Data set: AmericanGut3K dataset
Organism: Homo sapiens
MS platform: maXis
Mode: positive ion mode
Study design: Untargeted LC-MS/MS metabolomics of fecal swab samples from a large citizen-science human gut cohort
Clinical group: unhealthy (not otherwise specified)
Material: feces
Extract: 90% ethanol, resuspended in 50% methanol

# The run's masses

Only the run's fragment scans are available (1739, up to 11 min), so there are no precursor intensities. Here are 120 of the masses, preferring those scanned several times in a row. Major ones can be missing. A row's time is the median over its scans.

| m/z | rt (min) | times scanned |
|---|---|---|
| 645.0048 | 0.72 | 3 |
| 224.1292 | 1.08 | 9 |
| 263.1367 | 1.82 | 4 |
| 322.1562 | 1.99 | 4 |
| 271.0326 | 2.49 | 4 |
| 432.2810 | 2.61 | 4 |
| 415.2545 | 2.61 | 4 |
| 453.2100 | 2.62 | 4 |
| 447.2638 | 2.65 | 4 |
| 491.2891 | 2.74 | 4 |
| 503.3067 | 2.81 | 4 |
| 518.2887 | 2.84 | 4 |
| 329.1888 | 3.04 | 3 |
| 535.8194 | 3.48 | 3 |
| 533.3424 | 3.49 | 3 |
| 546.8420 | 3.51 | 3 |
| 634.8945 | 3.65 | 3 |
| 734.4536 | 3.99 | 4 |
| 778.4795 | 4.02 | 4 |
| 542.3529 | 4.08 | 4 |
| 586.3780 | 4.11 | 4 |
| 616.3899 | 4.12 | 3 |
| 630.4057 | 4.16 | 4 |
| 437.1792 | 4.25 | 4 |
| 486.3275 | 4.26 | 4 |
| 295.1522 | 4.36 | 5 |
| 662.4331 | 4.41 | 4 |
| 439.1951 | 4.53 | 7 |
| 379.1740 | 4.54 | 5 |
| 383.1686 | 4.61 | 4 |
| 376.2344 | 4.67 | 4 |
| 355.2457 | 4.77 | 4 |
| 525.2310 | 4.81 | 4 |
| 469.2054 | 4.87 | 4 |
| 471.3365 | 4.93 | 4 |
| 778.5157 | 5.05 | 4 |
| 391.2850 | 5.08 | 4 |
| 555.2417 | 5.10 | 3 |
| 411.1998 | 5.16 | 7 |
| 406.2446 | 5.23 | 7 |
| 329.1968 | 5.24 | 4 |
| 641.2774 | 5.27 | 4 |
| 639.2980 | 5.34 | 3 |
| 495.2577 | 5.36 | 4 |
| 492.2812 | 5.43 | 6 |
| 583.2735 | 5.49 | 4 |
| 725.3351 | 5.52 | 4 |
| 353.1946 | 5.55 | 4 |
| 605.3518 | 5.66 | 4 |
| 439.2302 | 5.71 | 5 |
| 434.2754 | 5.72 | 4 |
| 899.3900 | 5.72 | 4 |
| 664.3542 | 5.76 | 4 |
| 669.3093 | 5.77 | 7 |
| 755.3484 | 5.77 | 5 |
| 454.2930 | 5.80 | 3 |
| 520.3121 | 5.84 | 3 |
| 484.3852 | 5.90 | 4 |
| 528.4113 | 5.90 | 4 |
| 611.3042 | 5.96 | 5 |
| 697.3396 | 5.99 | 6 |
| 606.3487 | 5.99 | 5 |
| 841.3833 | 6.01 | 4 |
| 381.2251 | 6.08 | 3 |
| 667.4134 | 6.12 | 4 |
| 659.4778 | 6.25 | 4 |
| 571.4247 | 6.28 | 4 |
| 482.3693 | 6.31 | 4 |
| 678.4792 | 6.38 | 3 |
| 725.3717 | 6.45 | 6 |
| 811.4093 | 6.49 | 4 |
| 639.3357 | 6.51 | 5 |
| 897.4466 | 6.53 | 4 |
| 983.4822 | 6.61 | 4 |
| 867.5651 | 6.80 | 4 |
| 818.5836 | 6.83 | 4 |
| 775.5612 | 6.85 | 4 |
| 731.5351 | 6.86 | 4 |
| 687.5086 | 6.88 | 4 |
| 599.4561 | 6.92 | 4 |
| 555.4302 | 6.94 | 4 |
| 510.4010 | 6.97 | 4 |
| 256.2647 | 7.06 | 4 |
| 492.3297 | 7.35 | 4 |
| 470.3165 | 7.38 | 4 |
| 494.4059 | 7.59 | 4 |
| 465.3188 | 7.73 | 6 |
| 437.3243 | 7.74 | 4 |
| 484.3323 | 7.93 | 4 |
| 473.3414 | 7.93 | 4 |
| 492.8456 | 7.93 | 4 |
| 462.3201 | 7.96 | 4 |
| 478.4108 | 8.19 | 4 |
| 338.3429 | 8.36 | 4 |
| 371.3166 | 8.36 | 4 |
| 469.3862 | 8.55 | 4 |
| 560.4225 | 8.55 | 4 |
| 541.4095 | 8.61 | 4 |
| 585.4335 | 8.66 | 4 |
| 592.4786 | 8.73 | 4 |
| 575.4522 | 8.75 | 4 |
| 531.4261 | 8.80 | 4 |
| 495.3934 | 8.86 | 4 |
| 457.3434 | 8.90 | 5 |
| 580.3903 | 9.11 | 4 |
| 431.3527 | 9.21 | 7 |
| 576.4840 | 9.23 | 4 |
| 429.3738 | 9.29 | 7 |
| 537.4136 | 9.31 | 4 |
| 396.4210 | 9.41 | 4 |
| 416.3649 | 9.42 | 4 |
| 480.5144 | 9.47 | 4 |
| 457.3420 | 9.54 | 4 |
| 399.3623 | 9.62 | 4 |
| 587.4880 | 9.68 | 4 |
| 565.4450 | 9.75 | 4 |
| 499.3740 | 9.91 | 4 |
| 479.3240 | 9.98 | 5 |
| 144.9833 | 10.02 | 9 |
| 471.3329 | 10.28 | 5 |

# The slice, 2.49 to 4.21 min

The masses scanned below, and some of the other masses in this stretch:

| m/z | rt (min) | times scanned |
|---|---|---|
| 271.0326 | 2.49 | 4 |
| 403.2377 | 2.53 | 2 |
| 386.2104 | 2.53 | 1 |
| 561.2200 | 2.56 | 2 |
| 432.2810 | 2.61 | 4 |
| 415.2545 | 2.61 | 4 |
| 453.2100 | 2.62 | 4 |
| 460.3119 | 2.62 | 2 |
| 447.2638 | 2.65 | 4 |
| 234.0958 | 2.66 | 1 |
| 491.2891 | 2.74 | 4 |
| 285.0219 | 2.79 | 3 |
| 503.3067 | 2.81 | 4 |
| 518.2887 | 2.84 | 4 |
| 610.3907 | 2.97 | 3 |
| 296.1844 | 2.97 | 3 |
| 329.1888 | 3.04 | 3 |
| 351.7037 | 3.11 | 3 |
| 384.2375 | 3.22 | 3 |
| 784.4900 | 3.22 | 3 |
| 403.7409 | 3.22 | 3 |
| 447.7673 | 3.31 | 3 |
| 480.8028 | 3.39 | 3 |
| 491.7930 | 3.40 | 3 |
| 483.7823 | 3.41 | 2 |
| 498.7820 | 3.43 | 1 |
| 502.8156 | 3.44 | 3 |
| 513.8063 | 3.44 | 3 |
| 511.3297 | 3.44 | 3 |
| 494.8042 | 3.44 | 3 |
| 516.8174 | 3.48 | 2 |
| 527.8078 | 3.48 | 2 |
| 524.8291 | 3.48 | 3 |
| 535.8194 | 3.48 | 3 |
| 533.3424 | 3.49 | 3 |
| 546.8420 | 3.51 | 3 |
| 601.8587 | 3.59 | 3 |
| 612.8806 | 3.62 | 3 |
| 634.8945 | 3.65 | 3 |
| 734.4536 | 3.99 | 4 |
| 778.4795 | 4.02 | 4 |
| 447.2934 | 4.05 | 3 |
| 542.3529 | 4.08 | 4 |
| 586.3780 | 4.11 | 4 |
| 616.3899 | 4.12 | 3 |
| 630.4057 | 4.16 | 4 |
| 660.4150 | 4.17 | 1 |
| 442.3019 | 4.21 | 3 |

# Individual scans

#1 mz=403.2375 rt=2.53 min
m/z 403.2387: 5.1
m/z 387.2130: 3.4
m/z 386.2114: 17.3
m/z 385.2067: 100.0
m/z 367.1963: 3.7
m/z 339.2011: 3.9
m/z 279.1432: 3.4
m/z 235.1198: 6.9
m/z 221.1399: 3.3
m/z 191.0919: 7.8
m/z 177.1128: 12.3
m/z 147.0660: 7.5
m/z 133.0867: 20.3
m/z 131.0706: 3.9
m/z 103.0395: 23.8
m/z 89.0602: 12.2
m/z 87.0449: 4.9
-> Probably not a sample metabolite as such: magnesium adduct ion, MgC14H36N4O6Na+. Confidence 0.73.

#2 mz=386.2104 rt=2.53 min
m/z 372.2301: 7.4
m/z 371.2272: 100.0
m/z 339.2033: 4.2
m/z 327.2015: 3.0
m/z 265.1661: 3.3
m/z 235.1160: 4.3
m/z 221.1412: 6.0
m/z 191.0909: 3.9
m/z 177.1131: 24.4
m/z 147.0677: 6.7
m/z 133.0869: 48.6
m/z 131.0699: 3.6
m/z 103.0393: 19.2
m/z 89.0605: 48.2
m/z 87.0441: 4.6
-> Probably not a sample metabolite as such: magnesium adduct ion, MgC13H34N2O9+. Confidence 0.74.

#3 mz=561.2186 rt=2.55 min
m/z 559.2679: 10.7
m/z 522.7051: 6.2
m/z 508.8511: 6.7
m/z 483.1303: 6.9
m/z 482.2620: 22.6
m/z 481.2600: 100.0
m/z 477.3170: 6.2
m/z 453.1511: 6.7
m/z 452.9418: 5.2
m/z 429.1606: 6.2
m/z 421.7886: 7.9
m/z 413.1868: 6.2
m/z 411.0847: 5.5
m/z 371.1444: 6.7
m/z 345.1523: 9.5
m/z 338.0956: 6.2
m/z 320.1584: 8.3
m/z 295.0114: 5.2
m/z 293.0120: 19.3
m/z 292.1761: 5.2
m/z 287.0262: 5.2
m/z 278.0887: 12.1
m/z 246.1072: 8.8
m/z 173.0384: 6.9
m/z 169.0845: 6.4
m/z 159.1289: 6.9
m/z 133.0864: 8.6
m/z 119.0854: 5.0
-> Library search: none. No confident formula. Losses from the precursor: SO3 to 481.2600.

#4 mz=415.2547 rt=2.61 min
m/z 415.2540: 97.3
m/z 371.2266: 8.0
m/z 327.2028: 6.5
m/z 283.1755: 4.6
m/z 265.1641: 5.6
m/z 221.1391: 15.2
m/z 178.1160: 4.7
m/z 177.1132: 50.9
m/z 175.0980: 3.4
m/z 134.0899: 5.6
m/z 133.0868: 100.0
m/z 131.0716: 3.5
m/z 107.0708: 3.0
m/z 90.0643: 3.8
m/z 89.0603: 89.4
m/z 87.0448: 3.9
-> C18H38O10, seen as [M+H]+. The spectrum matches Nonaethylene glycol, C(COCCOCCO)OCCOCCOCCOCCOCCOCCO (MSI level 2).
Peak assignments:
- 415.2540 C18H39O10+ (precursor)
- 371.2266 C16H35O9+ (loss of C2H4O)
- 283.1755 C12H27O7+ (*OCCOCCOCCOCCOCCOCCO)
- 265.1641 C12H25O6+ (*CCOCCOCCOCCOCCOCCO)
- 221.1391 C10H21O5+ (*CCOCCOCCOCCOCCO)
- 107.0708 C4H11O3+ (*OCCOCCO)
- 89.0603 C4H9O2+ (*CCOCCO)
- 87.0448 C4H7O2+

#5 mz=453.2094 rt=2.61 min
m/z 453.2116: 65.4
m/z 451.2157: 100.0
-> Elutes with scan 4, and the two masses fit one molecule, C18H38O10, as [M+H]+ there and [M+K]+ here. The ion is then C18H38KO10+.

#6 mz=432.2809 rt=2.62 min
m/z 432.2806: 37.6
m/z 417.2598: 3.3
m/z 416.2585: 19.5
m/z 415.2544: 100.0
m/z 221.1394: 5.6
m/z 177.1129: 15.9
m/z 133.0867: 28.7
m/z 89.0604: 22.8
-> Elutes with scan 4, and together they fit one molecule, C18H38O10, as [M+H]+ there and [M+NH4]+ here. [M+NH4]+ of C18H38O10, probably Nonaethylene glycol, OCCOCCOCCOCCOCCOCCOCCOCCOCCO. Confidence 0.87. Class: Organooxygen compounds.
Chance of each structure for C18H38O10 [M+NH4]+:
- 0.87 Nonaethylene glycol, OCCOCCOCCOCCOCCOCCOCCOCCOCCO
- 0.13 something else
Peak assignments:
- 432.2806 C18H42NO10+ (precursor)
- 415.2544 C18H39O10+ (loss of NH3)
- 89.0604 C4H9O2+ (*CCOCCO)

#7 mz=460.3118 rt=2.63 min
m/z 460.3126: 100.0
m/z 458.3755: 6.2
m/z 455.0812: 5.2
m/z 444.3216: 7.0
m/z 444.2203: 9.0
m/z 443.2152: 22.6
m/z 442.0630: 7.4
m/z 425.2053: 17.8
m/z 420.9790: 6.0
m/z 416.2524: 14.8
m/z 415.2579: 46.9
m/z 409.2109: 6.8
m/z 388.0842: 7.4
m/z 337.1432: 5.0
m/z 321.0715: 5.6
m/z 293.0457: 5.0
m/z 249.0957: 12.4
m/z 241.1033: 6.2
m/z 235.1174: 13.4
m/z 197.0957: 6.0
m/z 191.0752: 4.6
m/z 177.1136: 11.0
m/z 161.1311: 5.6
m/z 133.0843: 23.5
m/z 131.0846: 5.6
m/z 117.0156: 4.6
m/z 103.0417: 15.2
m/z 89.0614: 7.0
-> Tentative composition C20H46NO10+. A better scan would help confirm this.

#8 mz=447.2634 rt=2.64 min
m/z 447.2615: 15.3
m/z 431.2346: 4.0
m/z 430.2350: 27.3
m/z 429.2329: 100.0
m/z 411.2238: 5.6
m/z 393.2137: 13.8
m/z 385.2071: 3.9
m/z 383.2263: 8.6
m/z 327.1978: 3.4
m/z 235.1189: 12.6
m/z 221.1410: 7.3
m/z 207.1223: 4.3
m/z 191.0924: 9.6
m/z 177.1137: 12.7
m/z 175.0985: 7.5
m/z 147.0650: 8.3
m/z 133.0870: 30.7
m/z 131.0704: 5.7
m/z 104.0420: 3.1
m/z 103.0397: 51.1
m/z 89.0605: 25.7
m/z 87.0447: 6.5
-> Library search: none. No confident formula. Low-mass fragments fit 131.0704 C6H11O3+, 103.0397 C4H7O3+, 89.0605 C4H9O2+, 87.0447 C4H7O2+. Commonly read as 89.0605 (polyethylene glycol unit), though other structures fit.

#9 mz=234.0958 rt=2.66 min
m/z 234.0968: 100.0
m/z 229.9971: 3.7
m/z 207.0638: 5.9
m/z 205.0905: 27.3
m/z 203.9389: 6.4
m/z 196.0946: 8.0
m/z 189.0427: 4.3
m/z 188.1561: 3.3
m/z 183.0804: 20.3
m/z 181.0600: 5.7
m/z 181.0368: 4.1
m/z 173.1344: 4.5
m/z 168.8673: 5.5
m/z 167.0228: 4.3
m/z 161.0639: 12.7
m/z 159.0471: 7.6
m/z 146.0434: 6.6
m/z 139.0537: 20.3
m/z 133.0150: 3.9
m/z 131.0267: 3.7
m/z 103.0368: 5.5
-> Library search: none. Ranked ion formulas (unconfirmed): C13H16NOS+ 0.11.

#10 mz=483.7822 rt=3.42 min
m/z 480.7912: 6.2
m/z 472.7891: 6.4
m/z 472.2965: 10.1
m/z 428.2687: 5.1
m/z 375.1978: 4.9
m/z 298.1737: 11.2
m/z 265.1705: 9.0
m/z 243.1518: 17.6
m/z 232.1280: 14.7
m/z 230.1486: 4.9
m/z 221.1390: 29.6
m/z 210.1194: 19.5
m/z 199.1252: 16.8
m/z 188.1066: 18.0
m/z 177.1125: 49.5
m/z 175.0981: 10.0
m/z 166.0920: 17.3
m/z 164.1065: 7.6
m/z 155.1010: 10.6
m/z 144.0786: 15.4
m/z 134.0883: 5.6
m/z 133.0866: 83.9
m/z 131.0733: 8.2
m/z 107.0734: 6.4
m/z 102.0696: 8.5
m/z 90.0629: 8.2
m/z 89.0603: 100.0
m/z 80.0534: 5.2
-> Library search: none. No confident formula. Low-mass fragments fit 89.0603 C4H9O2+. Commonly read as 89.0603 (polyethylene glycol unit), though other structures fit.

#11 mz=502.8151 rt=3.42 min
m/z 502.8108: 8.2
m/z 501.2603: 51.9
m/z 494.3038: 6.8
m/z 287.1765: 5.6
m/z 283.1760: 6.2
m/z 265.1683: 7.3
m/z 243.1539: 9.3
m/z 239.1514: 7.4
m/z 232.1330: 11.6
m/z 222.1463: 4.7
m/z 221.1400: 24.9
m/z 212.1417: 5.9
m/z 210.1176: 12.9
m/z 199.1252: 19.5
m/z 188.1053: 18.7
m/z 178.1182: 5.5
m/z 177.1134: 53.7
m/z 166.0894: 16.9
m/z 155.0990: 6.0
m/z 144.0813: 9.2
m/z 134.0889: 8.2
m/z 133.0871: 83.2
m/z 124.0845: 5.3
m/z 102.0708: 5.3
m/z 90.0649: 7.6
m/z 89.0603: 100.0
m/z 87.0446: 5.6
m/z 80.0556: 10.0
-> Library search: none. No confident formula. Low-mass fragments fit 144.0813 C10H10N+, 89.0603 C4H9O2+, 87.0446 C4H7O2+. Commonly read as 89.0603 (polyethylene glycol unit), though other structures fit.

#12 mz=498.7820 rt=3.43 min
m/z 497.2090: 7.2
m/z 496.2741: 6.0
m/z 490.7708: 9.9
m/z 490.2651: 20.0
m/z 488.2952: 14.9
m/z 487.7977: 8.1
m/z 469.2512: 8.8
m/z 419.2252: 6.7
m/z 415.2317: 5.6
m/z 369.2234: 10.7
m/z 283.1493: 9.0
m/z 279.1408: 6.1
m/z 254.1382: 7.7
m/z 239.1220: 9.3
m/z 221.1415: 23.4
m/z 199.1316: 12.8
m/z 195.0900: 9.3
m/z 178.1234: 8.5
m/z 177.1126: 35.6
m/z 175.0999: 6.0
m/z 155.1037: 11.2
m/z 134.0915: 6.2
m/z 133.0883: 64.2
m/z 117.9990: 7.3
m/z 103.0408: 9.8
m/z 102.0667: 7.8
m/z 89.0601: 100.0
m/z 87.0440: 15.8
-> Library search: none. No confident formula. Low-mass fragments fit 89.0601 C4H9O2+, 87.0440 C4H7O2+. Commonly read as 89.0601 (polyethylene glycol unit), though other structures fit.

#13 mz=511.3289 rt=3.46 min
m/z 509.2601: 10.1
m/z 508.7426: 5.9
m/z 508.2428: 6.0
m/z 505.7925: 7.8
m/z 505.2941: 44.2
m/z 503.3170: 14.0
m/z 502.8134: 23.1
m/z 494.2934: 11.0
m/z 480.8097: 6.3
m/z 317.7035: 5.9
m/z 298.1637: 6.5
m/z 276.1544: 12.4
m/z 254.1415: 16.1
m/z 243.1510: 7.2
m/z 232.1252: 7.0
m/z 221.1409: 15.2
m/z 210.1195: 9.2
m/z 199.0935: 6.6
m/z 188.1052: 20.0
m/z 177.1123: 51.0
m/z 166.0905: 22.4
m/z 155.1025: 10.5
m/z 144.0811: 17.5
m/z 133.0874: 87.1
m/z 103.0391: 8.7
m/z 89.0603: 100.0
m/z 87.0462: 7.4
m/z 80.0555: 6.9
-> Tentative composition C28H47O8+. A better scan would help confirm this.

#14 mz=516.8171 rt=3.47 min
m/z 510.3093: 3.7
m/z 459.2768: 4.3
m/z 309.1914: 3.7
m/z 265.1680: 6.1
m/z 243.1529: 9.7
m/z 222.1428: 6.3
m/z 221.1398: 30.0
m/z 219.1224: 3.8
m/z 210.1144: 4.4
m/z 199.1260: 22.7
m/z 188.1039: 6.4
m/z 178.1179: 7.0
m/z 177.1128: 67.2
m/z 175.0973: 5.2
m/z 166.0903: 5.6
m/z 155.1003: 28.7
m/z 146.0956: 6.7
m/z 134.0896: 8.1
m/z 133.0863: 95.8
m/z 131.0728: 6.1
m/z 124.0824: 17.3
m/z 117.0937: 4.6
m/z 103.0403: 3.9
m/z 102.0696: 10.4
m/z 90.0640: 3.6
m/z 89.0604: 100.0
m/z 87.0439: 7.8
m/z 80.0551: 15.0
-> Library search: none. No confident formula. Low-mass fragments fit 146.0956 C10H12N+, 89.0604 C4H9O2+, 87.0439 C4H7O2+. Commonly read as 89.0604 (polyethylene glycol unit), though other structures fit.

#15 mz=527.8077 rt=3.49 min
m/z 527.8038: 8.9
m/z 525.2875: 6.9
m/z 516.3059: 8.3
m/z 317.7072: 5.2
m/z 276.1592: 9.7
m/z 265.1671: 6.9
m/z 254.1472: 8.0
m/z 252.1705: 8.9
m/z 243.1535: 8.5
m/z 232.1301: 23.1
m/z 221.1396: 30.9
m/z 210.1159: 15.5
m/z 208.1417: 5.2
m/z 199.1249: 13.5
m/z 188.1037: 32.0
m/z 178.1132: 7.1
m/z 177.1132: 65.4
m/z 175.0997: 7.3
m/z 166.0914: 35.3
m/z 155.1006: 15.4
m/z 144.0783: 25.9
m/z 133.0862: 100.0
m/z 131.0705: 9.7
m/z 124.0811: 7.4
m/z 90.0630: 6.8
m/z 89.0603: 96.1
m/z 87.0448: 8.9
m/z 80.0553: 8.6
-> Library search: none. No confident formula. Low-mass fragments fit 131.0705 C6H11O3+, 89.0603 C4H9O2+, 87.0448 C4H7O2+. Commonly read as 89.0603 (polyethylene glycol unit), though other structures fit.

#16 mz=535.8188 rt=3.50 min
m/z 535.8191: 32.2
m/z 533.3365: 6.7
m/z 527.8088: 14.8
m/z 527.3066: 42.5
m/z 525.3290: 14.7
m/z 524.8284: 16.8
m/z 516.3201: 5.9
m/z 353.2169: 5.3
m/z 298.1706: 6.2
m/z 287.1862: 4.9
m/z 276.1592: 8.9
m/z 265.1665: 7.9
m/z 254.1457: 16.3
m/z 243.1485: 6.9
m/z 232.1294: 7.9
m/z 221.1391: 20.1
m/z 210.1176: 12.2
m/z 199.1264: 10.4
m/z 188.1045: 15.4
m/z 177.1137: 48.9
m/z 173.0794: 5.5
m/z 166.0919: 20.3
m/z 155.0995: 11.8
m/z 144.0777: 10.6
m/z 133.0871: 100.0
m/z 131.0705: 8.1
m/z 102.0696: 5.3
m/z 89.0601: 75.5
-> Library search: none. No confident formula. Low-mass fragments fit 131.0705 C6H11O3+, 89.0601 C4H9O2+. Commonly read as 89.0601 (polyethylene glycol unit), though other structures fit.

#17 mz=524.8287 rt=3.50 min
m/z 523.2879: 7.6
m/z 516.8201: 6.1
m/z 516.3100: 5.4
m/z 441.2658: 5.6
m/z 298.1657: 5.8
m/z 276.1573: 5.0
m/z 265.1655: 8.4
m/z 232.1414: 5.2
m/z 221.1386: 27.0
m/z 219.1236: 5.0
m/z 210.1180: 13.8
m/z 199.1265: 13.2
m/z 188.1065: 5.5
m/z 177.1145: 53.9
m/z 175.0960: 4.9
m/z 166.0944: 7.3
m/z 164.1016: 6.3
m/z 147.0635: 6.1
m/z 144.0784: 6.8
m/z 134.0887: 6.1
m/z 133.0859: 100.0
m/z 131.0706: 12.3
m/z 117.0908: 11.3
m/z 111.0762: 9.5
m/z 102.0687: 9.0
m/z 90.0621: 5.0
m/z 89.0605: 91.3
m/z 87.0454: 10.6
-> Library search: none. No confident formula. Low-mass fragments fit 131.0706 C6H11O3+, 89.0605 C4H9O2+. Commonly read as 89.0605 (polyethylene glycol unit), though other structures fit.

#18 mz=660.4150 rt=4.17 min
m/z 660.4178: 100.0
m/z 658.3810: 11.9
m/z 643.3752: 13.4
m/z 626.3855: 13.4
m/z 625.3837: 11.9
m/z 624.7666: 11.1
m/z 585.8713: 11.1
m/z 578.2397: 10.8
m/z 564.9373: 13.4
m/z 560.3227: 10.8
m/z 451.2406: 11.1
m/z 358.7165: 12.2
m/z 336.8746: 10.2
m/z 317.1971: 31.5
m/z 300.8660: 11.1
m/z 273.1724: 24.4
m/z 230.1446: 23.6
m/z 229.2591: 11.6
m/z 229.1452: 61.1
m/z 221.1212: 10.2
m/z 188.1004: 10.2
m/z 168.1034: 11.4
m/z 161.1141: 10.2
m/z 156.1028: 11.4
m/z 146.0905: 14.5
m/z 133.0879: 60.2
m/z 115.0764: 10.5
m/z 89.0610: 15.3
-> Tentative composition C30H62NO14+. A better scan would help confirm this.

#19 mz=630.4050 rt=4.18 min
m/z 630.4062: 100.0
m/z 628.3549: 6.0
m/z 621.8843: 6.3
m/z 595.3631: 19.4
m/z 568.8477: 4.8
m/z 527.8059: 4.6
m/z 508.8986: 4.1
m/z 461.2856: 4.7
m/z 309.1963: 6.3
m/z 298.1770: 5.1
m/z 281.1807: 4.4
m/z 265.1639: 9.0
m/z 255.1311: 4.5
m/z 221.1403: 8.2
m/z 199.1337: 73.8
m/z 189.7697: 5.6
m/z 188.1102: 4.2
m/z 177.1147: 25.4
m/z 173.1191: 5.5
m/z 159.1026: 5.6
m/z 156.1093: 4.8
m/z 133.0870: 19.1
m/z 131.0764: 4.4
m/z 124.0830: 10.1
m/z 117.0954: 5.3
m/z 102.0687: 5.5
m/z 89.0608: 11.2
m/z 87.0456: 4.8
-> Tentative composition C29H60NO13+. A better scan would help confirm this. Confidence 0.86.
Peak assignments:
- 630.4062 C29H60NO13+ (precursor)
- 265.1639 C12H25O6+
- 221.1403 C13H19NO2+•
- 199.1337 C11H19O3+

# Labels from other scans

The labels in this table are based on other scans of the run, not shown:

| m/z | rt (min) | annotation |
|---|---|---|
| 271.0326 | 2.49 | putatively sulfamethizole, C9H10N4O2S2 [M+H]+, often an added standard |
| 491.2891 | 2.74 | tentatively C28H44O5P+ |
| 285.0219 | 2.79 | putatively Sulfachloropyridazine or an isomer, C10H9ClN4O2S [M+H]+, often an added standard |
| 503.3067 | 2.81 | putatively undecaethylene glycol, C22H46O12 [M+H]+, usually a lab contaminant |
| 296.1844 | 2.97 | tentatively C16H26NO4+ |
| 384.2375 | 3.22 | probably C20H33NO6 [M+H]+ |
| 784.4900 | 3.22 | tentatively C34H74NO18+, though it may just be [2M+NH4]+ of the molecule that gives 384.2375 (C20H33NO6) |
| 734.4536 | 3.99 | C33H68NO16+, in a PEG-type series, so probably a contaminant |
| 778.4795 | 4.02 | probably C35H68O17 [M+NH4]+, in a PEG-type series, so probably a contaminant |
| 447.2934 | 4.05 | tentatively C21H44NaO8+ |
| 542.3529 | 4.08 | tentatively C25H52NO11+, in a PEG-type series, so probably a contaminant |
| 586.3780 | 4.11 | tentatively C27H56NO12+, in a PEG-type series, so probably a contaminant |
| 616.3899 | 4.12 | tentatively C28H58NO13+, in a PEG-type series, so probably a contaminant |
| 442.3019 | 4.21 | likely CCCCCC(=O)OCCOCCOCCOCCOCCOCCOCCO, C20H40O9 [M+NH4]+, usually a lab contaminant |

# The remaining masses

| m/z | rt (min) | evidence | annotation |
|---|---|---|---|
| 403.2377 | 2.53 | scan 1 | probably a magnesium adduct ion |
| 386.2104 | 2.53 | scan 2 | probably a magnesium adduct ion, in a PEG-type series, so probably a contaminant |
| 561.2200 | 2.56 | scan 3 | unknown |
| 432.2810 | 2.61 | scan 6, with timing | probably [M+NH4]+ of the molecule that gives 415.2545 (putatively Nonaethylene glycol), usually a lab contaminant |
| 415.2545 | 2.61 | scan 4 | putatively Nonaethylene glycol, C18H38O10 [M+H]+, usually a lab contaminant |
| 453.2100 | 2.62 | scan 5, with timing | probably [M+K]+ of the molecule that gives 415.2545 (putatively Nonaethylene glycol), usually a lab contaminant |
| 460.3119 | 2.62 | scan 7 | tentatively C20H46NO10+ |
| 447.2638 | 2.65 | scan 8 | unknown |
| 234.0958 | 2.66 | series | probably a PEG-type polymer or detergent, in a series 44.026 Da apart in neutral mass |
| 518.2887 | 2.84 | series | probably a PEG-type polymer or detergent, in a series 44.026 Da apart in neutral mass |
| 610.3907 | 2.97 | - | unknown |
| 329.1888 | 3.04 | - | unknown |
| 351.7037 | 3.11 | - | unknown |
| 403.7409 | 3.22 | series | probably a PEG-type polymer or detergent, in a series 44.026 Da apart in neutral mass |
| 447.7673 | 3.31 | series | probably a PEG-type polymer or detergent, in a series 44.026 Da apart in neutral mass |
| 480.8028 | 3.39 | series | probably a PEG-type polymer or detergent, in a series 44.026 Da apart in neutral mass |
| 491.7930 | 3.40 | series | probably a PEG-type polymer or detergent, in a series 44.026 Da apart in neutral mass |
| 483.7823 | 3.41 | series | probably a PEG-type polymer or detergent, in a series 44.026 Da apart in neutral mass |
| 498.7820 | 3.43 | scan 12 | unknown |
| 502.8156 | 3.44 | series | probably a PEG-type polymer or detergent, in a series 44.026 Da apart in neutral mass |
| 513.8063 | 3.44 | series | probably a PEG-type polymer or detergent, in a series 44.026 Da apart in neutral mass |
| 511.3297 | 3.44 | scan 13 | tentatively C28H47O8+, in a PEG-type series, so probably a contaminant |
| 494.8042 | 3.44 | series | probably a PEG-type polymer or detergent, in a series 44.026 Da apart in neutral mass |
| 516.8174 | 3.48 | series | probably a PEG-type polymer or detergent, in a series 44.026 Da apart in neutral mass |
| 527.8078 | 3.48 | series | probably a PEG-type polymer or detergent, in a series 44.026 Da apart in neutral mass |
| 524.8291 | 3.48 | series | probably a PEG-type polymer or detergent, in a series 44.026 Da apart in neutral mass |
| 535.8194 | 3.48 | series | probably a PEG-type polymer or detergent, in a series 44.026 Da apart in neutral mass |
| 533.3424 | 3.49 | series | probably a PEG-type polymer or detergent, in a series 44.026 Da apart in neutral mass |
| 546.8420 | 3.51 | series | probably a PEG-type polymer or detergent, in a series 44.026 Da apart in neutral mass |
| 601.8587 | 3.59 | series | probably a PEG-type polymer or detergent, in a series 44.026 Da apart in neutral mass |
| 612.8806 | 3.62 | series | probably a PEG-type polymer or detergent, in a series 44.026 Da apart in neutral mass |
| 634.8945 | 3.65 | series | probably a PEG-type polymer or detergent, in a series 44.026 Da apart in neutral mass |
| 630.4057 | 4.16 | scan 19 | tentatively C29H60NO13+, in a PEG-type series, so probably a contaminant |
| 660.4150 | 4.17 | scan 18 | tentatively C30H62NO14+, in a PEG-type series, so probably a contaminant |

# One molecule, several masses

- At 2.61 min, 3 masses probably come from one molecule, putatively Nonaethylene glycol (C18H38O10), usually a lab contaminant: 415.2545 [M+H]+, 432.2810 [M+NH4]+ and 453.2100 [M+K]+.